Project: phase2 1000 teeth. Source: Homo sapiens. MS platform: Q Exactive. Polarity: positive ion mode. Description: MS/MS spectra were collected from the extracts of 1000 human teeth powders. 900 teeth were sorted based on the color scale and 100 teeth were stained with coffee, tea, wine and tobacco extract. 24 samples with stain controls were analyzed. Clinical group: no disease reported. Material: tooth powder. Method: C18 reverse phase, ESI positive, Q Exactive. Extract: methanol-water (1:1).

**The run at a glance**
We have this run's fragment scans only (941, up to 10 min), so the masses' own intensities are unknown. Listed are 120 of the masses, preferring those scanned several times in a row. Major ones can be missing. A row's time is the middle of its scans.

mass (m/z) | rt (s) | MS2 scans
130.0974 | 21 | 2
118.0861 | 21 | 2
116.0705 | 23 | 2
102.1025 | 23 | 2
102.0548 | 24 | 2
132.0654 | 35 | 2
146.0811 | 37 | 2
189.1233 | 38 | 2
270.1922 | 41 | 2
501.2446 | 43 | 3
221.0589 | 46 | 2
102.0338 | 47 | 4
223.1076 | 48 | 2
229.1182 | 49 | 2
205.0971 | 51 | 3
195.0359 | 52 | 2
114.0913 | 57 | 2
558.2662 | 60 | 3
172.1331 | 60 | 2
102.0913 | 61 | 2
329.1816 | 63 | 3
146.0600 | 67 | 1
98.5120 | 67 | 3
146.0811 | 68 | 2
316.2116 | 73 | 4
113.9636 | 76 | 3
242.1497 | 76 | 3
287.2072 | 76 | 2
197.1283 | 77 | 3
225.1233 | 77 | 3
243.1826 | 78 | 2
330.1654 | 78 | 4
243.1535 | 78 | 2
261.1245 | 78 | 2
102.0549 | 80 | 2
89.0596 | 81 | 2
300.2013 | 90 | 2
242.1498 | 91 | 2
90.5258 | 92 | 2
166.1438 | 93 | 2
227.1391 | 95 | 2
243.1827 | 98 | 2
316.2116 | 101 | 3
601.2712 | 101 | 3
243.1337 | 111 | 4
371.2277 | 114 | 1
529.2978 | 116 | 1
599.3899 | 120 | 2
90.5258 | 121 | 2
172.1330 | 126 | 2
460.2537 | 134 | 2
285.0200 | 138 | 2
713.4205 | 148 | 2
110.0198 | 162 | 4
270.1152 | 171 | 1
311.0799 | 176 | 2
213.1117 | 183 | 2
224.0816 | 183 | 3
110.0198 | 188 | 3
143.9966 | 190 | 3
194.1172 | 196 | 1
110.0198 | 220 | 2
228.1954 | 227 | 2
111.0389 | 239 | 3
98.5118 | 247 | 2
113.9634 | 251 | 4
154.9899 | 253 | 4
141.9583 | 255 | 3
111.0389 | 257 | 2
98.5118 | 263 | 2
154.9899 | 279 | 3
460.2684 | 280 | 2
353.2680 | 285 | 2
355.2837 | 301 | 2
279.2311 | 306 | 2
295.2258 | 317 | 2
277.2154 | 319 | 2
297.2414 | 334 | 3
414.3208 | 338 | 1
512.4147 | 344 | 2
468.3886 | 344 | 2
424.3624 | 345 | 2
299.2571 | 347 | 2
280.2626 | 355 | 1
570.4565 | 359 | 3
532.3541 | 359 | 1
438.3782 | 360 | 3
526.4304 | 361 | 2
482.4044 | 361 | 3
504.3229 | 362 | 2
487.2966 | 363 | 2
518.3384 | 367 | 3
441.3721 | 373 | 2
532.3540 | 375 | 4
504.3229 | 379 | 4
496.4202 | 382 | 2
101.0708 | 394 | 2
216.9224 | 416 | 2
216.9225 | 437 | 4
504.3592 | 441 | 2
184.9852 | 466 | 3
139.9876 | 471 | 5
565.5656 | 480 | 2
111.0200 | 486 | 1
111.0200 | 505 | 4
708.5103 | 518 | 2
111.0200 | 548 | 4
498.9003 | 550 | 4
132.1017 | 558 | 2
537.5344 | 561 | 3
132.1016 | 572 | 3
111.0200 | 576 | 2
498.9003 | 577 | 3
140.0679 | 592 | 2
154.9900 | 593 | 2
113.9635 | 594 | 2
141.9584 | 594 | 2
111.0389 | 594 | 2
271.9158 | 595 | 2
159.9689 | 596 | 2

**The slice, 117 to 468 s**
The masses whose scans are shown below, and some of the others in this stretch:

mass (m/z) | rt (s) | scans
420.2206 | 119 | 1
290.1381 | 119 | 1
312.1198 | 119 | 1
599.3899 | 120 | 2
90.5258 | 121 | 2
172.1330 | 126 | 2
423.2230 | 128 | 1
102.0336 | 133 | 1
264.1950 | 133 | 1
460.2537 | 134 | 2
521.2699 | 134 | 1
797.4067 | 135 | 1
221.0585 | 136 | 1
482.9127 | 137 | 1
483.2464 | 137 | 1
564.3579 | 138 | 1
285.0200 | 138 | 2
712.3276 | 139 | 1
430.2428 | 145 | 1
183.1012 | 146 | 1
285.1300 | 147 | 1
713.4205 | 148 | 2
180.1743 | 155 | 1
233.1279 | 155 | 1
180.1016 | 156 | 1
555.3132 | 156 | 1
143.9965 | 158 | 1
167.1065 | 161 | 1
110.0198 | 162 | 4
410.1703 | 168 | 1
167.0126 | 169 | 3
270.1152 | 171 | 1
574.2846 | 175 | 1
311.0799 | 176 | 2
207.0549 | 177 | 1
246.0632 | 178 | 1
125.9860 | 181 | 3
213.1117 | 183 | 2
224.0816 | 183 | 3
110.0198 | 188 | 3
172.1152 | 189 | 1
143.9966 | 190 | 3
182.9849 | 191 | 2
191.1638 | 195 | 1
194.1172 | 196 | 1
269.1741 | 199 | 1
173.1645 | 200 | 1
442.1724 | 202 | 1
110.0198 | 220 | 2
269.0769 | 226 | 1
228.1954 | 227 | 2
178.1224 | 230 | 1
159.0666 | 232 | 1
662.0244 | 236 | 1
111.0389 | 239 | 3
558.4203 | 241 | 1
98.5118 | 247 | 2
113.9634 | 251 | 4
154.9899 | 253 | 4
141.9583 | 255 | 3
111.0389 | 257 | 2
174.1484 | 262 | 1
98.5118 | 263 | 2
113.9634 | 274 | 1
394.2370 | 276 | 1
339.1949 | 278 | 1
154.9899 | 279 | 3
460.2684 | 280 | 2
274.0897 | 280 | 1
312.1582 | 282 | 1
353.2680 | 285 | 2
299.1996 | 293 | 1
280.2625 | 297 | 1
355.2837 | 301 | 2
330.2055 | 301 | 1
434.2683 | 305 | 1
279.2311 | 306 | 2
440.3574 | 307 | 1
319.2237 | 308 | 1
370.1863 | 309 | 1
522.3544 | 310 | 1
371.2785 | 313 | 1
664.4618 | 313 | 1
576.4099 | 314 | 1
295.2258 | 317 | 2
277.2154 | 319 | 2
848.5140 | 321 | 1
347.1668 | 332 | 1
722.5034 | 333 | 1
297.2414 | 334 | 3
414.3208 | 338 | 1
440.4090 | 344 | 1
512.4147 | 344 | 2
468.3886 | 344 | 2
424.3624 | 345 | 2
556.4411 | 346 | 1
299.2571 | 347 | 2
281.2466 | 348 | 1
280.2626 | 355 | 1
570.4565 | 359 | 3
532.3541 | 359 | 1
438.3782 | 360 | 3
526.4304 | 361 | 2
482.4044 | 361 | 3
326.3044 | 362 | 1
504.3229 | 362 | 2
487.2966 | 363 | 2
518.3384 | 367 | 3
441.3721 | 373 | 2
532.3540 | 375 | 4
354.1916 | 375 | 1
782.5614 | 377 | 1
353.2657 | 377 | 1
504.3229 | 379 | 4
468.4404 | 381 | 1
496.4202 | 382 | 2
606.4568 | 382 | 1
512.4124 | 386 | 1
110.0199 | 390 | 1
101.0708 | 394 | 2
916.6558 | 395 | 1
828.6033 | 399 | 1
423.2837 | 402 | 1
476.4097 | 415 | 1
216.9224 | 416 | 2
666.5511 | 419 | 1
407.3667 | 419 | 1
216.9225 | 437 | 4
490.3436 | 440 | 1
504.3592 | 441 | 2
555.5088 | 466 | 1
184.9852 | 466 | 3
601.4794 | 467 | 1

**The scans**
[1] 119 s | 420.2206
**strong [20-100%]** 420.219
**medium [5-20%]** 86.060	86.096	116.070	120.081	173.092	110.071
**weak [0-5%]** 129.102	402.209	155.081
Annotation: Small ions: 173.092 C7H13N2O3+, 129.102 C6H13N2O+, 120.081 C8H10N+, 116.070 C5H10NO2+, 110.071 C5H8N3+, 86.096 C5H12N+, 86.060 C4H8NO+. Often a marker: 120.081 (phenylalanine immonium), 110.071 (histidine immonium), 86.096 (leucine or isoleucine immonium); isomers are possible.

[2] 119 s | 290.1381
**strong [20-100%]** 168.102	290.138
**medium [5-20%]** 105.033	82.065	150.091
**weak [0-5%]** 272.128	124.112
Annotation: [M+H]+, C16H19NO4, CN1C2CCC1C(C(=O)O)C(OC(=O)c1ccccc1)C2, Benzoylecgonine [level 2]. (Benzenoids / Benzene and substituted derivatives).
Fragment ions:
- 82.065: C5H8N+
- 105.033: C7H5O+ benzoyl
- 124.112: C8H14N+ loss of C8H6O4
- 150.091: C9H12NO+ loss of C7H8O3
- 168.102: C9H14NO2+ from *C1CC2CCC(C1C(=O)O)N2C
- 272.128: C16H18NO3+ loss of H2O
- 290.138: precursor

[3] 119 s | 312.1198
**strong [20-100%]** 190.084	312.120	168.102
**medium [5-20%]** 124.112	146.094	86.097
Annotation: Appears at about the same time as scan 2, and the two masses fit one molecule, C16H19NO4, as [M+H]+ there and [M+Na]+ here. C16H19NO4, seen as [M+Na]+; assigned to Benzoylecgonine, CN1C2CCC1C(C(=O)O)C(OC(=O)c1ccccc1)C2. (p = 0.93). Likely class: Benzene and substituted derivatives.
Fragment ions:
- 86.097: C5H12N+
- 124.112: C8H14N+ loss of C8H5NaO4
- 146.094: C8H13NNa+ loss of C8H6O4
- 168.102: C9H14NO2+ from *C1CC2CCC(C1C(=O)O)N2C
- 190.084: C9H13NNaO2+ loss of C7H6O2
- 312.120: precursor
Ranked candidates for C16H19NO4 [M+Na]+:
- Benzoylecgonine, CN1C2CCC1C(C(=O)O)C(OC(=O)c1ccccc1)C2, p=93%
- none of these, p=7%

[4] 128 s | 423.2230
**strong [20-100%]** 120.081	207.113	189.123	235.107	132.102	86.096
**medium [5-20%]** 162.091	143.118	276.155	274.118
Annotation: Likely formula C20H30N4O6 ([M+H]+, ion C20H31N4O6+). (p = 0.93). Likely class: Polypeptides.
Fragment ions:
- 86.096: C5H12N+
- 120.081: C8H10N+
- 132.102: C6H14NO2+
- 143.118: C7H15N2O+
- 162.091: C10H12NO+
- 189.123: C8H17N2O3+
- 207.113: C11H15N2O2+
- 235.107: C12H15N2O3+ loss of C8H16N2O3
- 274.118: C14H16N3O3+ loss of C6H15NO3
- 276.155: C11H22N3O5+ loss of C9H9NO

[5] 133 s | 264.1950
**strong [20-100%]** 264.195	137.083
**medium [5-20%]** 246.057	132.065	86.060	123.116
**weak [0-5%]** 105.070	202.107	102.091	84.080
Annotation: Best ion formula, uncertain: C16H26NO2+. (p = 0.82).
Fragment ions:
- 84.080: C5H10N+ loss of C11H16O2
- 86.060: C4H8NO+ loss of C12H18O
- 102.091: C5H12NO+ loss of C11H14O
- 105.070: C8H9+ loss of C8H17NO2
- 123.116: C9H15+ loss of C7H11NO2
- 137.083: C8H11NO+•
- 264.195: precursor

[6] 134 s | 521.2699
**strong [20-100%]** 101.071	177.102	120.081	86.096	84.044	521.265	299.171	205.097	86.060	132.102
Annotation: [M+H]+ of C24H36N6O7; a weak lead is CC(C)CC(NC(=O)C(Cc1ccccc1)NC(=O)CNC(=O)C(CCC(N)=O)NC(=O)CN)C(=O)O or something close to it. (p = 0.52). Likely class: Polypeptides.
Fragment ions:
- 84.044: C4H6NO+
- 86.060: C4H8NO+
- 86.096: C5H12N+
- 101.071: C4H9N2O+
- 120.081: C8H10N+
- 132.102: C6H14NO2+
- 177.102: C10H13N2O+
- 205.097: C11H13N2O2+
- 299.171: C13H23N4O4+
- 521.265: precursor

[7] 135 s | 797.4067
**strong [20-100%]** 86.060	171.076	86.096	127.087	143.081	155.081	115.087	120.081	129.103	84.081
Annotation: Small ions: 171.076 C7H11N2O3+, 155.081 C7H11N2O2+, 143.081 C6H11N2O2+, 129.103 C6H13N2O+, 127.087 C6H11N2O+, 120.081 C8H10N+, 115.087 C5H11N2O+, 86.096 C5H12N+, 86.060 C4H8NO+, 84.081 C5H10N+. Often a marker: 120.081 (phenylalanine immonium), 86.096 (leucine or isoleucine immonium), 84.081 (lysine or pipecolate immonium); isomers are possible.

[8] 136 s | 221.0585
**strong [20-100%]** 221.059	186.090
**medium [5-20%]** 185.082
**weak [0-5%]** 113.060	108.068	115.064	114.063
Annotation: Best ion formula, uncertain: C10H10ClN4+. (p = 0.64).
Fragment ions:
- 185.082: C10H9N4+ loss of HCl
- 186.090: C10H10N4+•
- 221.059: precursor
Ranked candidates for C10H9ClN4 [M+H]+:
- 4-N-(6-chloropyridazin-3-yl)benzene-1,4-diamine, Nc1ccc(Nc2ccc(Cl)nn2)cc1, p=12%
- Nc1ccc(Nc2nccc(Cl)n2)cc1 (in silico), p=3%
- none of these, p=85%

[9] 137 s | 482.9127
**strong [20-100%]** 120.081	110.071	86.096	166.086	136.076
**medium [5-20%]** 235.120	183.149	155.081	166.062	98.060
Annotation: Small ions: 155.081 C7H11N2O2+, 136.076 C8H10NO+, 120.081 C8H10N+, 110.071 C5H8N3+, 98.060 C5H8NO+, 86.096 C5H12N+. Often a marker: 136.076 (tyrosine immonium), 120.081 (phenylalanine immonium), 110.071 (histidine immonium); isomers are possible.

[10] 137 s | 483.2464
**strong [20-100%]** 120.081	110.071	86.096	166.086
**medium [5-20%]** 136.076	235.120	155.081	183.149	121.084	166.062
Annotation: Small ions: 155.081 C7H11N2O2+, 136.076 C8H10NO+, 120.081 C8H10N+, 110.071 C5H8N3+, 86.096 C5H12N+. Often a marker: 120.081 (phenylalanine immonium), 110.071 (histidine immonium), 86.096 (leucine or isoleucine immonium); isomers are possible.

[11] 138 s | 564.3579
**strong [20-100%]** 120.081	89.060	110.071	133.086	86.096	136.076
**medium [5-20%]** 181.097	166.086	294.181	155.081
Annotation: Ion formula C24H54NO13+; adduct and structure open. (p = 0.98). Likely class: Organooxygen compounds. A better scan would help confirm this.
Fragment ions:
- 89.060: C4H9O2+
- 133.086: C6H13O3+
- 166.086: C9H12NO2+
- 294.181: C17H26O4+•

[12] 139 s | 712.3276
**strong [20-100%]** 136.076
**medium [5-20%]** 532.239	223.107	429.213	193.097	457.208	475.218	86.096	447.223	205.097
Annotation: Likely formula C34H45N7O10 ([M+H]+, ion C34H46N7O10+). (p = 0.88).
Fragment ions:
- 86.096: C5H12N+
- 136.076: C8H10NO+
- 193.097: C10H13N2O2+
- 205.097: C11H13N2O2+
- 223.107: C11H15N2O3+
- 475.218: C23H31N4O7+
- 532.239: C25H34N5O8+ loss of C9H12N2O2
Ranked candidates for C34H45N7O10 [M+H]+:
- CC(C)CC(NC(=O)C1CCC(=O)N1)C(=O)NC(CO)C(=O)NC(Cc1ccc(O)cc1)C(=O)NCC(=O)NC(Cc1ccc(O)cc1)C(N)=O (in silico), p=11%
- CCC(C)C(NC(=O)C1CCC(=O)N1)C(=O)NC(CO)C(=O)NC(Cc1ccc(O)cc1)C(=O)NCC(=O)NC(Cc1ccc(O)cc1)C(N)=O (in silico), p=3%
- none of these, p=86%

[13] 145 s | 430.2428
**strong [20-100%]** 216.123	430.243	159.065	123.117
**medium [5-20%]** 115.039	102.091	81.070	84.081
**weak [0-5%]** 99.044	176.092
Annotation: [M+H]+ of C21H35NO8, probably COC(=O)CCC(=O)OCCN1C(C)(C)CC(OC(=O)CCC(=O)OC)CC1(C)C. (p = 0.78). Likely class: Carboxylic acids and derivatives.
Fragment ions:
- 81.070: C6H9+
- 84.081: C5H10N+ tetrahydropyridinium (piperidine type)
- 99.044: C5H7O2+
- 102.091: C5H12NO+
- 115.039: C5H7O3+ from *C(=O)CCC(=O)OC
- 123.117: C9H15+
- 159.065: C7H11O4+ from *CCOC(=O)CCC(=O)OC
- 176.092: C7H14NO4+
- 216.123: C10H18NO4+
- 430.243: precursor
Ranked candidates for C21H35NO8 [M+H]+:
- COC(=O)CCC(=O)OCCN1C(C)(C)CC(OC(=O)CCC(=O)OC)CC1(C)C, p=78%
- none of these, p=22%

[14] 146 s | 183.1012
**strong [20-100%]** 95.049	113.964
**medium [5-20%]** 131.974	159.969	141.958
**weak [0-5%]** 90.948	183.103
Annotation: Best ion formula, uncertain: C10H15O3+. Possibly formed in the source. (p = 0.79).
Fragment ions:
- 95.049: C6H7O+ loss of C4H8O2
- 183.103: precursor

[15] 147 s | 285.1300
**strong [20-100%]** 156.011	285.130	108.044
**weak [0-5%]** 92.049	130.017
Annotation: Best ion formula, uncertain: C12H22NaO6+. This ion alone may not settle the call. Much of the strong signal is not assigned to this ion.

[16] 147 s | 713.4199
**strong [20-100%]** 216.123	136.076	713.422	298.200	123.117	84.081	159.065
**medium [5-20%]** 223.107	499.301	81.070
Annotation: Small ions: 136.076 C8H10NO+, 123.117 C9H15+, 84.081 C5H10N+, 81.070 C6H9+. Often a marker: 136.076 (tyrosine immonium), 84.081 (lysine or pipecolate immonium); isomers are possible. Tentative formulas, best first: C36H61N2O12+ 0.28.

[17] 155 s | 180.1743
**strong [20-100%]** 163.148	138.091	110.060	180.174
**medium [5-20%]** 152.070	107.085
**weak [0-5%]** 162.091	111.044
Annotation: Ion formula C12H22N+; adduct and structure open.

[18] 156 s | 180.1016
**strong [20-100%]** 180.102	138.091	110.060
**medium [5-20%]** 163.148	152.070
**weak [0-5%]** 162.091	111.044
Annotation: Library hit: phenacetin; C10H13NO2; [M+H]+; N(C(C)=O)c1ccc(OCC)cc1. Could also be propham (CC(C)OC(=O)Nc1ccccc1). (Benzenoids > Benzene and substituted derivatives).
Fragment ions:
- 110.060: C6H8NO+ loss of C4H6O
- 138.091: C8H12NO+ loss of C2H2O
- 152.070: C8H10NO2+ loss of C2H4
- 162.091: C10H12NO+ loss of H2O
- 180.102: precursor

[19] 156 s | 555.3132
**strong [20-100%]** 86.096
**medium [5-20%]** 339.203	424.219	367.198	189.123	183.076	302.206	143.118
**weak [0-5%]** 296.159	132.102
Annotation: Likely formula C25H42N6O8 ([M+H]+, ion C25H43N6O8+). (p = 0.74).
Fragment ions:
- 86.096: C5H12N+
- 132.102: C6H14NO2+
- 143.118: C7H15N2O+
- 183.076: C8H11N2O3+
- 189.123: C8H17N2O3+
- 296.159: C14H22N3O4+
- 302.206: C14H28N3O4+
- 367.198: C17H27N4O5+ loss of C8H16N2O3
- 424.219: C19H30N5O6+ loss of C6H13NO2

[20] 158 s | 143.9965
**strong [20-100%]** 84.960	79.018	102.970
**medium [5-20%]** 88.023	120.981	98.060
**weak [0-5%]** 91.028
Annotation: Probably not a sample metabolite as such: calcium adduct ion, CaC3H6NO3+. (p = 0.58)

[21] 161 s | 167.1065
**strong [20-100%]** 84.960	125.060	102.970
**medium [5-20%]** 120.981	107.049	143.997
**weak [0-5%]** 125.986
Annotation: Best ion formula, uncertain: C10H15O2+. Much of the strong signal is not assigned to this ion.

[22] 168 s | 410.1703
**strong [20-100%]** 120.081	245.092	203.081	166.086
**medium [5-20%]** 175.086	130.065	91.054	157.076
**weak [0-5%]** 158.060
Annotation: Likely formula C22H23N3O5 ([M+H]+, ion C22H24N3O5+). (p = 0.81). Likely class: Carboxylic acids and derivatives.
Fragment ions:
- 91.054: C7H7+
- 120.081: C8H10N+
- 130.065: C9H8N+
- 157.076: C10H9N2+
- 166.086: C9H12NO2+
- 175.086: C10H11N2O+
- 203.081: C11H11N2O2+
- 245.092: C13H13N2O3+ loss of C9H11NO2
Ranked candidates for C22H23N3O5 [M+H]+:
- O=C(CC1NC(=O)C(Cc2ccccc2)NC1=O)NC(Cc1ccccc1)C(=O)O (in silico), p=17%
- none of these, p=83%

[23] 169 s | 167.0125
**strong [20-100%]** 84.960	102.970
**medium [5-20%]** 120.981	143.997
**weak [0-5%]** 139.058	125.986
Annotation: Likely inorganic or metal-containing ion. (p = 0.80)

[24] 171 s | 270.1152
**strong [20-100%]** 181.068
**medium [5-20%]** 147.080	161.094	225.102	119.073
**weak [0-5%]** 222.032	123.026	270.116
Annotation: Tentative formulas, best first: C13H20NO3S+ 0.52. The first would be C13H19NO3S as [M+H]+. Assuming C13H20NO3S+: assigned product ions: 181.068 C10H13OS+, 147.080 C10H11O+.

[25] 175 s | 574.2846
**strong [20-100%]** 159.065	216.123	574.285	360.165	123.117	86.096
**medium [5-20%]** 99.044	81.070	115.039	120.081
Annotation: Best ion formula, uncertain: C27H44NO12+. (p = 0.78).
Fragment ions:
- 81.070: C6H9+
- 86.096: C5H12N+
- 99.044: C5H7O2+
- 115.039: C5H7O3+
- 120.081: C8H10N+
- 123.117: C9H15+
- 159.065: C7H11O4+
- 216.123: C10H18NO4+
- 360.165: C16H26NO8+
- 574.285: precursor

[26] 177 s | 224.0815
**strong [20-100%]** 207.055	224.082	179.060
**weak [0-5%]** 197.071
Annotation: [M+H]+ of C13H9N3O, probably phenazine-1-carboxamide, NC(=O)c1cccc2nc3ccccc3nc12. (p = 0.86). Likely class: Diazanaphthalenes.
Fragment ions:
- 179.060: C12H7N2+ loss of CH3NO
- 207.055: C13H7N2O+ loss of NH3
- 224.082: precursor
Ranked candidates for C13H9N3O [M+H]+:
- phenazine-1-carboxamide, NC(=O)c1cccc2nc3ccccc3nc12, p=86%
- none of these, p=14%

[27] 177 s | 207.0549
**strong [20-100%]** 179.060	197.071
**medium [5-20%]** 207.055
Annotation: [M+H-H2O]+ of C13H8N2O2, probably phenazine-1-carboxylic acid, O=C(O)c1cccc2nc3ccccc3nc12. (p = 0.87).
Fragment ions:
- 179.060: C12H7N2+ loss of CO
- 207.055: precursor
Ranked candidates for C13H8N2O2 [M+H-H2O]+:
- phenazine-1-carboxylic acid, O=C(O)c1cccc2nc3ccccc3nc12, p=87%
- none of these, p=13%

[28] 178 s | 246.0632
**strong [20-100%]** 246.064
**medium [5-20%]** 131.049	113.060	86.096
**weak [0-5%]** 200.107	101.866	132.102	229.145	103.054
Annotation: Ion formula C13H9N3NaO+; adduct and structure open. This ion alone may not settle the call.

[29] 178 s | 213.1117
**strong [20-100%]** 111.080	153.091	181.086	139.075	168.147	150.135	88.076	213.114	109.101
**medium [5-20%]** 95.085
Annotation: Likely formula C11H16O4 ([M+H]+, ion C11H17O4+). (p = 0.82).
Fragment ions:
- 95.085: C7H11+ loss of C4H6O4
- 109.101: C8H13+ loss of C3H4O4
- 111.080: C7H11O+ loss of C4H6O3
- 139.075: C8H11O2+ loss of C3H6O2
- 153.091: C9H13O2+ loss of C2H4O2
- 181.086: C10H13O3+ loss of CH4O
- 213.114: precursor

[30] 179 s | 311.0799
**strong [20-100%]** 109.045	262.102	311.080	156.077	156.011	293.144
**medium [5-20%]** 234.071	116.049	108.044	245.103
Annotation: Ion formula C12H15N4O4S+; adduct and structure open.

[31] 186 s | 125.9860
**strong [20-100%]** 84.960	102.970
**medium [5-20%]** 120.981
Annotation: Probably not a sample metabolite as such: calcium adduct ion, CaC3H4NO2+. (p = 0.65)

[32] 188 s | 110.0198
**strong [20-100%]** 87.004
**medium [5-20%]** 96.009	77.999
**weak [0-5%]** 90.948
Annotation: Likely inorganic or metal-containing ion. (p = 0.92)

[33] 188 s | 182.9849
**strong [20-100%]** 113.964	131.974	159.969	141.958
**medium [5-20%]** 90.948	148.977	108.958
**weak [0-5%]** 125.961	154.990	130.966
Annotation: Likely inorganic or metal-containing ion. (p = 0.80)

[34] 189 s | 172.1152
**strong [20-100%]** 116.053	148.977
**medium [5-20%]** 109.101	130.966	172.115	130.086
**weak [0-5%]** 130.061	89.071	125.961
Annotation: Ion formula C9H18NS+; adduct and structure open. A better scan would help confirm this. (p = 0.96).
Fragment ions:
- 109.101: C8H13+ loss of CH5NS
- 116.053: C5H10NS+ loss of C4H8
- 172.115: precursor
Ranked candidates for C9H17NS [M+H]+:
- CC1=NC(CC(C)C)SC1C, p=8%
- CCC(C)CCCCN=C=S (in silico), p=3%
- none of these, p=89%

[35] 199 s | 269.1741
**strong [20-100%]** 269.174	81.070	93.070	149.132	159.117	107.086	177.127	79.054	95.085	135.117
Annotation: Ion formula C15H25O4+; adduct and structure open. (p = 1.00).
Fragment ions:
- 79.054: C6H7+ loss of C9H18O4
- 81.070: C6H9+ loss of C9H16O4
- 93.070: C7H9+ loss of C8H16O4
- 95.085: C7H11+ loss of C8H14O4
- 107.086: C8H11+ loss of C7H14O4
- 135.117: C10H15+ loss of C5H10O4
- 149.132: C11H17+ loss of C4H8O4
- 159.117: C12H15+
- 177.127: C12H17O+ loss of C3H8O3
- 269.174: precursor

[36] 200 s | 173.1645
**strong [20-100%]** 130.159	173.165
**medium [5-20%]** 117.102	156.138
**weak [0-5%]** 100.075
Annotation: Likely formula C9H20N2O ([M+H]+, ion C9H21N2O+). (p = 0.99). Likely class: Organic carbonic acids and derivatives.
Fragment ions:
- 100.075: C5H10NO+ loss of C4H11N
- 117.102: C5H13N2O+ loss of C4H8
- 130.159: C8H20N+ loss of HNCO
- 156.138: C9H18NO+ loss of NH3
- 173.165: precursor
Ranked candidates for C9H20N2O [M+H]+:
- 1,1-dibutylurea, CCCCN(CCCC)C(N)=O, p=46%
- none of these, p=54%

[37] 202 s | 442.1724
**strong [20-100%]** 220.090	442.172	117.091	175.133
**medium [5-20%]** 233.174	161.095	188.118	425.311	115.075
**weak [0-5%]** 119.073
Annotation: Small ions: 117.091 C6H13O2+, 115.075 C6H11O2+.

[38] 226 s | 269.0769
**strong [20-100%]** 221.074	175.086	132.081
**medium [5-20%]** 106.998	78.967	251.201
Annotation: Precursor loses CH4S to 221.074. Tentative formulas, best first: C12H17N2OS2+ 0.67. The first would be C12H16N2OS2 as [M+H]+. Assuming C12H17N2OS2+: fragment formulas: 221.074 C11H13N2OS+, 175.086 C10H11N2O+, 132.081 C9H10N+, 106.998 C3H7S2+, 78.967 CH3S2+.

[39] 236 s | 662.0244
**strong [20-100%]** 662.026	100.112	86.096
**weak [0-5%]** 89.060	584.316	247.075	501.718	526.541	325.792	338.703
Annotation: Small ions: 100.112 C6H14N+, 89.060 C4H9O2+, 86.096 C5H12N+. Often a marker: 86.096 (leucine or isoleucine immonium); isomers are possible. Tentative formulas, best first: C26H16NO20+ 0.22.

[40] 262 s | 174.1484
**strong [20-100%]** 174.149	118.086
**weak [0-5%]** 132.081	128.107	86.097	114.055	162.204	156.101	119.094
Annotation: Likely formula C9H19NO2 ([M+H]+, ion C9H20NO2+). (p = 0.97). Likely class: Carboxylic acids and derivatives.
Fragment ions:
- 86.097: C5H12N+ loss of C4H8O2
- 118.086: C5H12NO2+ loss of C4H8
- 128.107: C7H14NO+ loss of C2H6O
- 174.149: precursor

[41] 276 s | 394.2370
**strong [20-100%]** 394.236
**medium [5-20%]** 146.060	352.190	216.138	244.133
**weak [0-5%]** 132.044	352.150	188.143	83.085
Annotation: Likely formula C25H31NO3 ([M+H]+, ion C25H32NO3+). (p = 0.87).
Fragment ions:
- 132.044: C8H6NO+
- 146.060: C9H8NO+
- 216.138: C14H18NO+ loss of C11H14O2
- 244.133: C15H18NO2+ loss of C10H14O
- 352.190: C22H26NO3+ loss of C3H6
- 394.236: precursor

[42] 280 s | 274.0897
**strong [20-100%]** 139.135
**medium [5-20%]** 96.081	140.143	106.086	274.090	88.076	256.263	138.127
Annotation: Small ions: 106.086 C4H12NO2+, 96.081 C6H10N+, 88.076 C4H10NO+. Tentative formulas, best first: C9H17NNaO7+ 0.11.

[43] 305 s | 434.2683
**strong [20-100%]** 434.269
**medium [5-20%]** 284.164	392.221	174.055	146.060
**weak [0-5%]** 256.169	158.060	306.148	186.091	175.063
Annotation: Best ion formula, uncertain: C28H36NO3+. (p = 0.74).
Fragment ions:
- 146.060: C9H8NO+
- 158.060: C10H8NO+
- 174.055: C10H8NO2+
- 186.091: C12H12NO+
- 256.169: C17H22NO+ loss of C11H14O2
- 284.164: C18H22NO2+ loss of C10H14O
- 306.148: C20H20NO2+ loss of C8H16O
- 392.221: C25H30NO3+ loss of C3H6
- 434.269: precursor

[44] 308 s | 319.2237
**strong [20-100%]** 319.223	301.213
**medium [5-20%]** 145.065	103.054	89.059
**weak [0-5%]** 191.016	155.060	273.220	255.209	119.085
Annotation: Probably FA 18:2;O, C18H32O3, as [M+Na]+. (p = 0.76).
Fragment ions:
- 103.054: C8H7+
- 119.085: C9H11+
- 273.220: C17H30NaO+ loss of CH2O2
- 301.213: C18H30NaO2+ loss of H2O
- 319.223: precursor

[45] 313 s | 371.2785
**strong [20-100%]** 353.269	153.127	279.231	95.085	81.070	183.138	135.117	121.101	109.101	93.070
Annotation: Level 3: related to MG 18:2, with +O (+15.9949 Da). So [M+H]+ of C21H38O5. Treat the relationship as a lead only.
Fragment ions:
- 81.070: C6H9+
- 93.070: C7H9+
- 95.085: C7H11+
- 109.101: C8H13+
- 121.101: C9H13+
- 135.117: C10H15+
- 153.127: C10H17O+
- 279.231: C18H31O2+ loss of C3H8O3
- 353.269: C21H37O4+ loss of H2O

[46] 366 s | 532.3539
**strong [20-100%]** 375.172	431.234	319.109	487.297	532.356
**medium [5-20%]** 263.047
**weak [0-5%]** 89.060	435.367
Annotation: Best formula C31H50NO4P as [M+H]+; not identified further.
Fragment ions:
- 263.047: C13H12O4P+
- 319.109: C17H20O4P+
- 375.172: C21H28O4P+ loss of C10H23N
- 431.234: C25H36O4P+ loss of C6H15N
- 487.297: C29H44O4P+ loss of C2H7N
- 532.356: precursor

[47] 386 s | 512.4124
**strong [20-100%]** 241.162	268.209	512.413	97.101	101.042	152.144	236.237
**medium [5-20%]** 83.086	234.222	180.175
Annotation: Best ion formula, uncertain: C30H58NO3S+. (p = 0.55).
Fragment ions:
- 83.086: C6H11+
- 97.101: C7H13+
- 101.042: C5H9S+
- 152.144: C10H18N+
- 180.175: C12H22N+
- 234.222: C16H28N+
- 236.237: C16H30N+
- 241.162: C14H25OS+
- 268.209: C16H30NS+
- 512.413: precursor

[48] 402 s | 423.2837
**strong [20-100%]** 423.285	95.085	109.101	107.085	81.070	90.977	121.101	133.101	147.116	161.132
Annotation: Small ions: 161.132 C12H17+, 147.116 C11H15+, 133.101 C10H13+, 121.101 C9H13+, 109.101 C8H13+, 107.085 C8H11+, 95.085 C7H11+, 81.070 C6H9+. Tentative formulas, best first: C23H39N2O5+ 0.45.

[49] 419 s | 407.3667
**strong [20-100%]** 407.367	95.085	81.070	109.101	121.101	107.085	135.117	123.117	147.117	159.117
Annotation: Ion formula C30H47+; adduct and structure open. (p = 0.97).
Fragment ions:
- 81.070: C6H9+
- 95.085: C7H11+
- 107.085: C8H11+
- 109.101: C8H13+
- 121.101: C9H13+
- 123.117: C9H15+
- 135.117: C10H15+
- 147.117: C11H15+
- 159.117: C12H15+
- 407.367: precursor

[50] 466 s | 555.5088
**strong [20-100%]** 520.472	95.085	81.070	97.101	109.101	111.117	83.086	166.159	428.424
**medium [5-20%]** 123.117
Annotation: Best ion formula, uncertain: C33H67N2O4+. (p = 0.88).
Fragment ions:
- 81.070: C6H9+
- 83.086: C6H11+
- 95.085: C7H11+
- 97.101: C7H13+
- 109.101: C8H13+
- 111.117: C8H15+
- 123.117: C9H15+
- 166.159: C11H20N+
- 428.424: C30H54N+
- 520.472: C33H62NO3+ loss of H2O + NH3

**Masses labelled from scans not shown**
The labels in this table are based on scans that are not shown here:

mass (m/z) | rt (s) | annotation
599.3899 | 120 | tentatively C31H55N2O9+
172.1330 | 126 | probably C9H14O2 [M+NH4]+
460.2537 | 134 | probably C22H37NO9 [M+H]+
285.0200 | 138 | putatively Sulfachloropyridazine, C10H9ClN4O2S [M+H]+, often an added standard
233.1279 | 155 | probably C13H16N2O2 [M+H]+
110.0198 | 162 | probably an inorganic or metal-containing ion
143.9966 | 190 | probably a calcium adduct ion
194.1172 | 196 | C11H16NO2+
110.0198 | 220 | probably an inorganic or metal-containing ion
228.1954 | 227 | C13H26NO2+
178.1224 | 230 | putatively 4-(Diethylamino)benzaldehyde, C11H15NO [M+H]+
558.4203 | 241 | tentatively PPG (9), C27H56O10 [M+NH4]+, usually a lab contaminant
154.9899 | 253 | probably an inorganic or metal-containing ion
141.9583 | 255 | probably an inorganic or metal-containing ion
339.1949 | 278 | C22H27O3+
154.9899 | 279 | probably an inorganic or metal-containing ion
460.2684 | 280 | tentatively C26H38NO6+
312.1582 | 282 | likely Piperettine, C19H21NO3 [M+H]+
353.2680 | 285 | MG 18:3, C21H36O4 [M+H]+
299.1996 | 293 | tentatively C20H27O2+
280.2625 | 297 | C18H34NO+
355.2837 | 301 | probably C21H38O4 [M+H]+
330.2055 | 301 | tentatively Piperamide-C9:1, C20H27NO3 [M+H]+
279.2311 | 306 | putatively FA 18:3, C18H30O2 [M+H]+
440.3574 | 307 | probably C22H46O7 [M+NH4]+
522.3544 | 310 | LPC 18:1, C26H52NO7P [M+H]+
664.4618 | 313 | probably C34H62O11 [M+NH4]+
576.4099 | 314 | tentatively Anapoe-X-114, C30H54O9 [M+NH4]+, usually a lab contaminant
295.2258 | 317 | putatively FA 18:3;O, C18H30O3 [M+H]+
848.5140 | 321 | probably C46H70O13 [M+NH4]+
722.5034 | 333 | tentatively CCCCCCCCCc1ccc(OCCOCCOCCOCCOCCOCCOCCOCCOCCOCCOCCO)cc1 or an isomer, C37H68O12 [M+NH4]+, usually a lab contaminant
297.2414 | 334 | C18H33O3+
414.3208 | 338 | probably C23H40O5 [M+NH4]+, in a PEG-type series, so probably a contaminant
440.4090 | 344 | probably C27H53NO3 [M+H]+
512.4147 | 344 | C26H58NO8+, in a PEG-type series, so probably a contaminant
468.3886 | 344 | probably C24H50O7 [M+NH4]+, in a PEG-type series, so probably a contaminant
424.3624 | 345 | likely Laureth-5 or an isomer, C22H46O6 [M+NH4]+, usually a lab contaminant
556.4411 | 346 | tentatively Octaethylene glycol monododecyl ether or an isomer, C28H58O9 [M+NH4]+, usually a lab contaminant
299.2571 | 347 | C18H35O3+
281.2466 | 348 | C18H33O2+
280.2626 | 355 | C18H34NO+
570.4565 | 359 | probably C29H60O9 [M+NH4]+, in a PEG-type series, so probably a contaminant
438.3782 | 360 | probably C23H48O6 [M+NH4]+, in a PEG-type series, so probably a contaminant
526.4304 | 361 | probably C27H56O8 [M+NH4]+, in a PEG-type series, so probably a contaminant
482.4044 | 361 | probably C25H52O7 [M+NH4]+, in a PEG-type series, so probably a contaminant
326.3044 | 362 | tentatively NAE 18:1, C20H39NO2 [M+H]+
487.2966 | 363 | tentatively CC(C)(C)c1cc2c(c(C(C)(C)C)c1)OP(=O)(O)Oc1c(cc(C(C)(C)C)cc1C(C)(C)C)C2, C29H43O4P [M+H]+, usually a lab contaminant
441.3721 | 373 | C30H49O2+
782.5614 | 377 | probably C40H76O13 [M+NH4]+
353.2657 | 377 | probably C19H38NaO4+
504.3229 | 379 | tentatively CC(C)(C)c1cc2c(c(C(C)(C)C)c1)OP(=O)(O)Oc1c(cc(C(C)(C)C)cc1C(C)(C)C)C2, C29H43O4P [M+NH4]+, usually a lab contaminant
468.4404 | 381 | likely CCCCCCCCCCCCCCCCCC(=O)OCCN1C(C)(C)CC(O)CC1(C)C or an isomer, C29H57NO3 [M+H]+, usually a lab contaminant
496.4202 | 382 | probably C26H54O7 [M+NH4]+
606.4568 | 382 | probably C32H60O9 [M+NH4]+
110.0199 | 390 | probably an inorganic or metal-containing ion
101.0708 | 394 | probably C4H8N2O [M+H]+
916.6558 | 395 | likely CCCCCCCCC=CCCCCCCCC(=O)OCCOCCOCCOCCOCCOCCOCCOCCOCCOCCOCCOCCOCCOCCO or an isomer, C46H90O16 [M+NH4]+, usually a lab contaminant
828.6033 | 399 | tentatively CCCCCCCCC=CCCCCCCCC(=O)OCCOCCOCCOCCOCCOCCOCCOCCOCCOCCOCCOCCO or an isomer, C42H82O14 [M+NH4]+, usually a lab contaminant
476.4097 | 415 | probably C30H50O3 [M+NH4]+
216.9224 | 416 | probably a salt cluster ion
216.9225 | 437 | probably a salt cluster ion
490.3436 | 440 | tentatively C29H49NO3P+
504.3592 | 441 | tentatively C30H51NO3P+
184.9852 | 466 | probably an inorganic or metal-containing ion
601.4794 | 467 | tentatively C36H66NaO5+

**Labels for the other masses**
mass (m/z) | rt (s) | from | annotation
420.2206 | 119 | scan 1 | unknown
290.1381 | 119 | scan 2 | putatively Benzoylecgonine, C16H19NO4 [M+H]+
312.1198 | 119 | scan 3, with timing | probably [M+Na]+ of the molecule that gives 290.1381 (putatively Benzoylecgonine)
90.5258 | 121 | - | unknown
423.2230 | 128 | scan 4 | probably C20H30N4O6 [M+H]+
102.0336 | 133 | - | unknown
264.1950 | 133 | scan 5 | tentatively C16H26NO2+
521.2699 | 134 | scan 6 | tentatively CC(C)CC(NC(=O)C(Cc1ccccc1)NC(=O)CNC(=O)C(CCC(N)=O)NC(=O)CN)C(=O)O or an isomer, C24H36N6O7 [M+H]+
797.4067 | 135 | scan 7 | unknown
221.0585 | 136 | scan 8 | tentatively C10H10ClN4+
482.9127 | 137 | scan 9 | unknown
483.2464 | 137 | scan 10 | unknown
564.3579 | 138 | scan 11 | probably C24H54NO13+
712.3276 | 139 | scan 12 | probably C34H45N7O10 [M+H]+
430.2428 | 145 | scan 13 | likely COC(=O)CCC(=O)OCCN1C(C)(C)CC(OC(=O)CCC(=O)OC)CC1(C)C, C21H35NO8 [M+H]+, usually a lab contaminant
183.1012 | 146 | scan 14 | tentatively C10H15O3+
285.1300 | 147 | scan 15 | tentatively C12H22NaO6+ (the spectrum may be mixed)
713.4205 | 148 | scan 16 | unknown
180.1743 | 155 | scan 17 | probably C12H22N+
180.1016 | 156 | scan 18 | putatively phenacetin or an isomer, C10H13NO2 [M+H]+
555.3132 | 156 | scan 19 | probably C25H42N6O8 [M+H]+
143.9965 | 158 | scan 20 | probably a calcium adduct ion
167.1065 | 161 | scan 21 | tentatively C10H15O2+ (the spectrum may be mixed)
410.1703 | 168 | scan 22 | probably C22H23N3O5 [M+H]+
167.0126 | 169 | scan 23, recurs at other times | probably an inorganic or metal-containing ion (perhaps background, or a peak's tail)
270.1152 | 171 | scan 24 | unknown
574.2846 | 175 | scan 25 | tentatively C27H44NO12+
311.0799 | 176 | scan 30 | probably C12H15N4O4S+
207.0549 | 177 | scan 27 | likely phenazine-1-carboxylic acid, C13H8N2O2 [M+H-H2O]+
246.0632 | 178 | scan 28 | probably C13H9N3NaO+
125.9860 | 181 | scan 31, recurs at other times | probably a calcium adduct ion (perhaps background, or a peak's tail)
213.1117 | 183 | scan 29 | probably C11H16O4 [M+H]+
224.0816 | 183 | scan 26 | likely phenazine-1-carboxamide, C13H9N3O [M+H]+
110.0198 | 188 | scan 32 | probably an inorganic or metal-containing ion
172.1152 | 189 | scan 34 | probably C9H18NS+
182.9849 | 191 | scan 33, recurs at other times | probably an inorganic or metal-containing ion (perhaps background, or a peak's tail)
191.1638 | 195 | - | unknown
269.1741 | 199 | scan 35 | C15H25O4+
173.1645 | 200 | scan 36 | probably C9H20N2O [M+H]+
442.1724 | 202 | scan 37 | unknown
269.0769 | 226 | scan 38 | unknown
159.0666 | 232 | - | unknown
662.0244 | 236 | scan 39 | unknown
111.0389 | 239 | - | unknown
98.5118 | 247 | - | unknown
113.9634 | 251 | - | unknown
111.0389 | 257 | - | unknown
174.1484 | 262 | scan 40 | probably C9H19NO2 [M+H]+
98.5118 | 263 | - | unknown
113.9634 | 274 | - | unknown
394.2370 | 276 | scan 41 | probably C25H31NO3 [M+H]+
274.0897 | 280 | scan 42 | unknown
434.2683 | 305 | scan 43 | tentatively C28H36NO3+
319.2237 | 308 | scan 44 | likely FA 18:2;O, C18H32O3 [M+Na]+
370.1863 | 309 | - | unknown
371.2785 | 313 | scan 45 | probably C21H38O5 [M+H]+
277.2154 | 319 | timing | probably [M+H-H2O]+ of the molecule that gives 295.2258 (putatively FA 18:3;O)
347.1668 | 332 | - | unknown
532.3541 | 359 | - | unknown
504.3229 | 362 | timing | probably [M+NH4]+ of the molecule that gives 487.2966 (C29H43O4P), usually a lab contaminant
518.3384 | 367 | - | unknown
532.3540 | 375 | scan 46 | probably C31H50NO4P [M+H]+
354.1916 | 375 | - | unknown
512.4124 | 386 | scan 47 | tentatively C30H58NO3S+
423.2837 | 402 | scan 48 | unknown
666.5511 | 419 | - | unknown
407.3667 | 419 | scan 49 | C30H47+
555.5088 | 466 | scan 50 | tentatively C33H67N2O4+

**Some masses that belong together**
- At 119 s, 2 masses probably come from one molecule, putatively Benzoylecgonine (C16H19NO4): 290.1381 [M+H]+ and 312.1198 [M+Na]+.
- At 317 s, 2 masses probably come from one molecule, putatively FA 18:3;O (C18H30O3): 295.2258 [M+H]+ and 277.2154 [M+H-H2O]+.
- At 363 s, 2 masses probably come from one molecule, tentatively CC(C)(C)c1cc2c(c(C(C)(C)C)c1)OP(=O)(O)Oc1c(cc(C(C)(C)C)cc1C(C)(C)C)C2 (C29H43O4P), usually a lab contaminant: 487.2966 [M+H]+ and 504.3229 [M+NH4]+.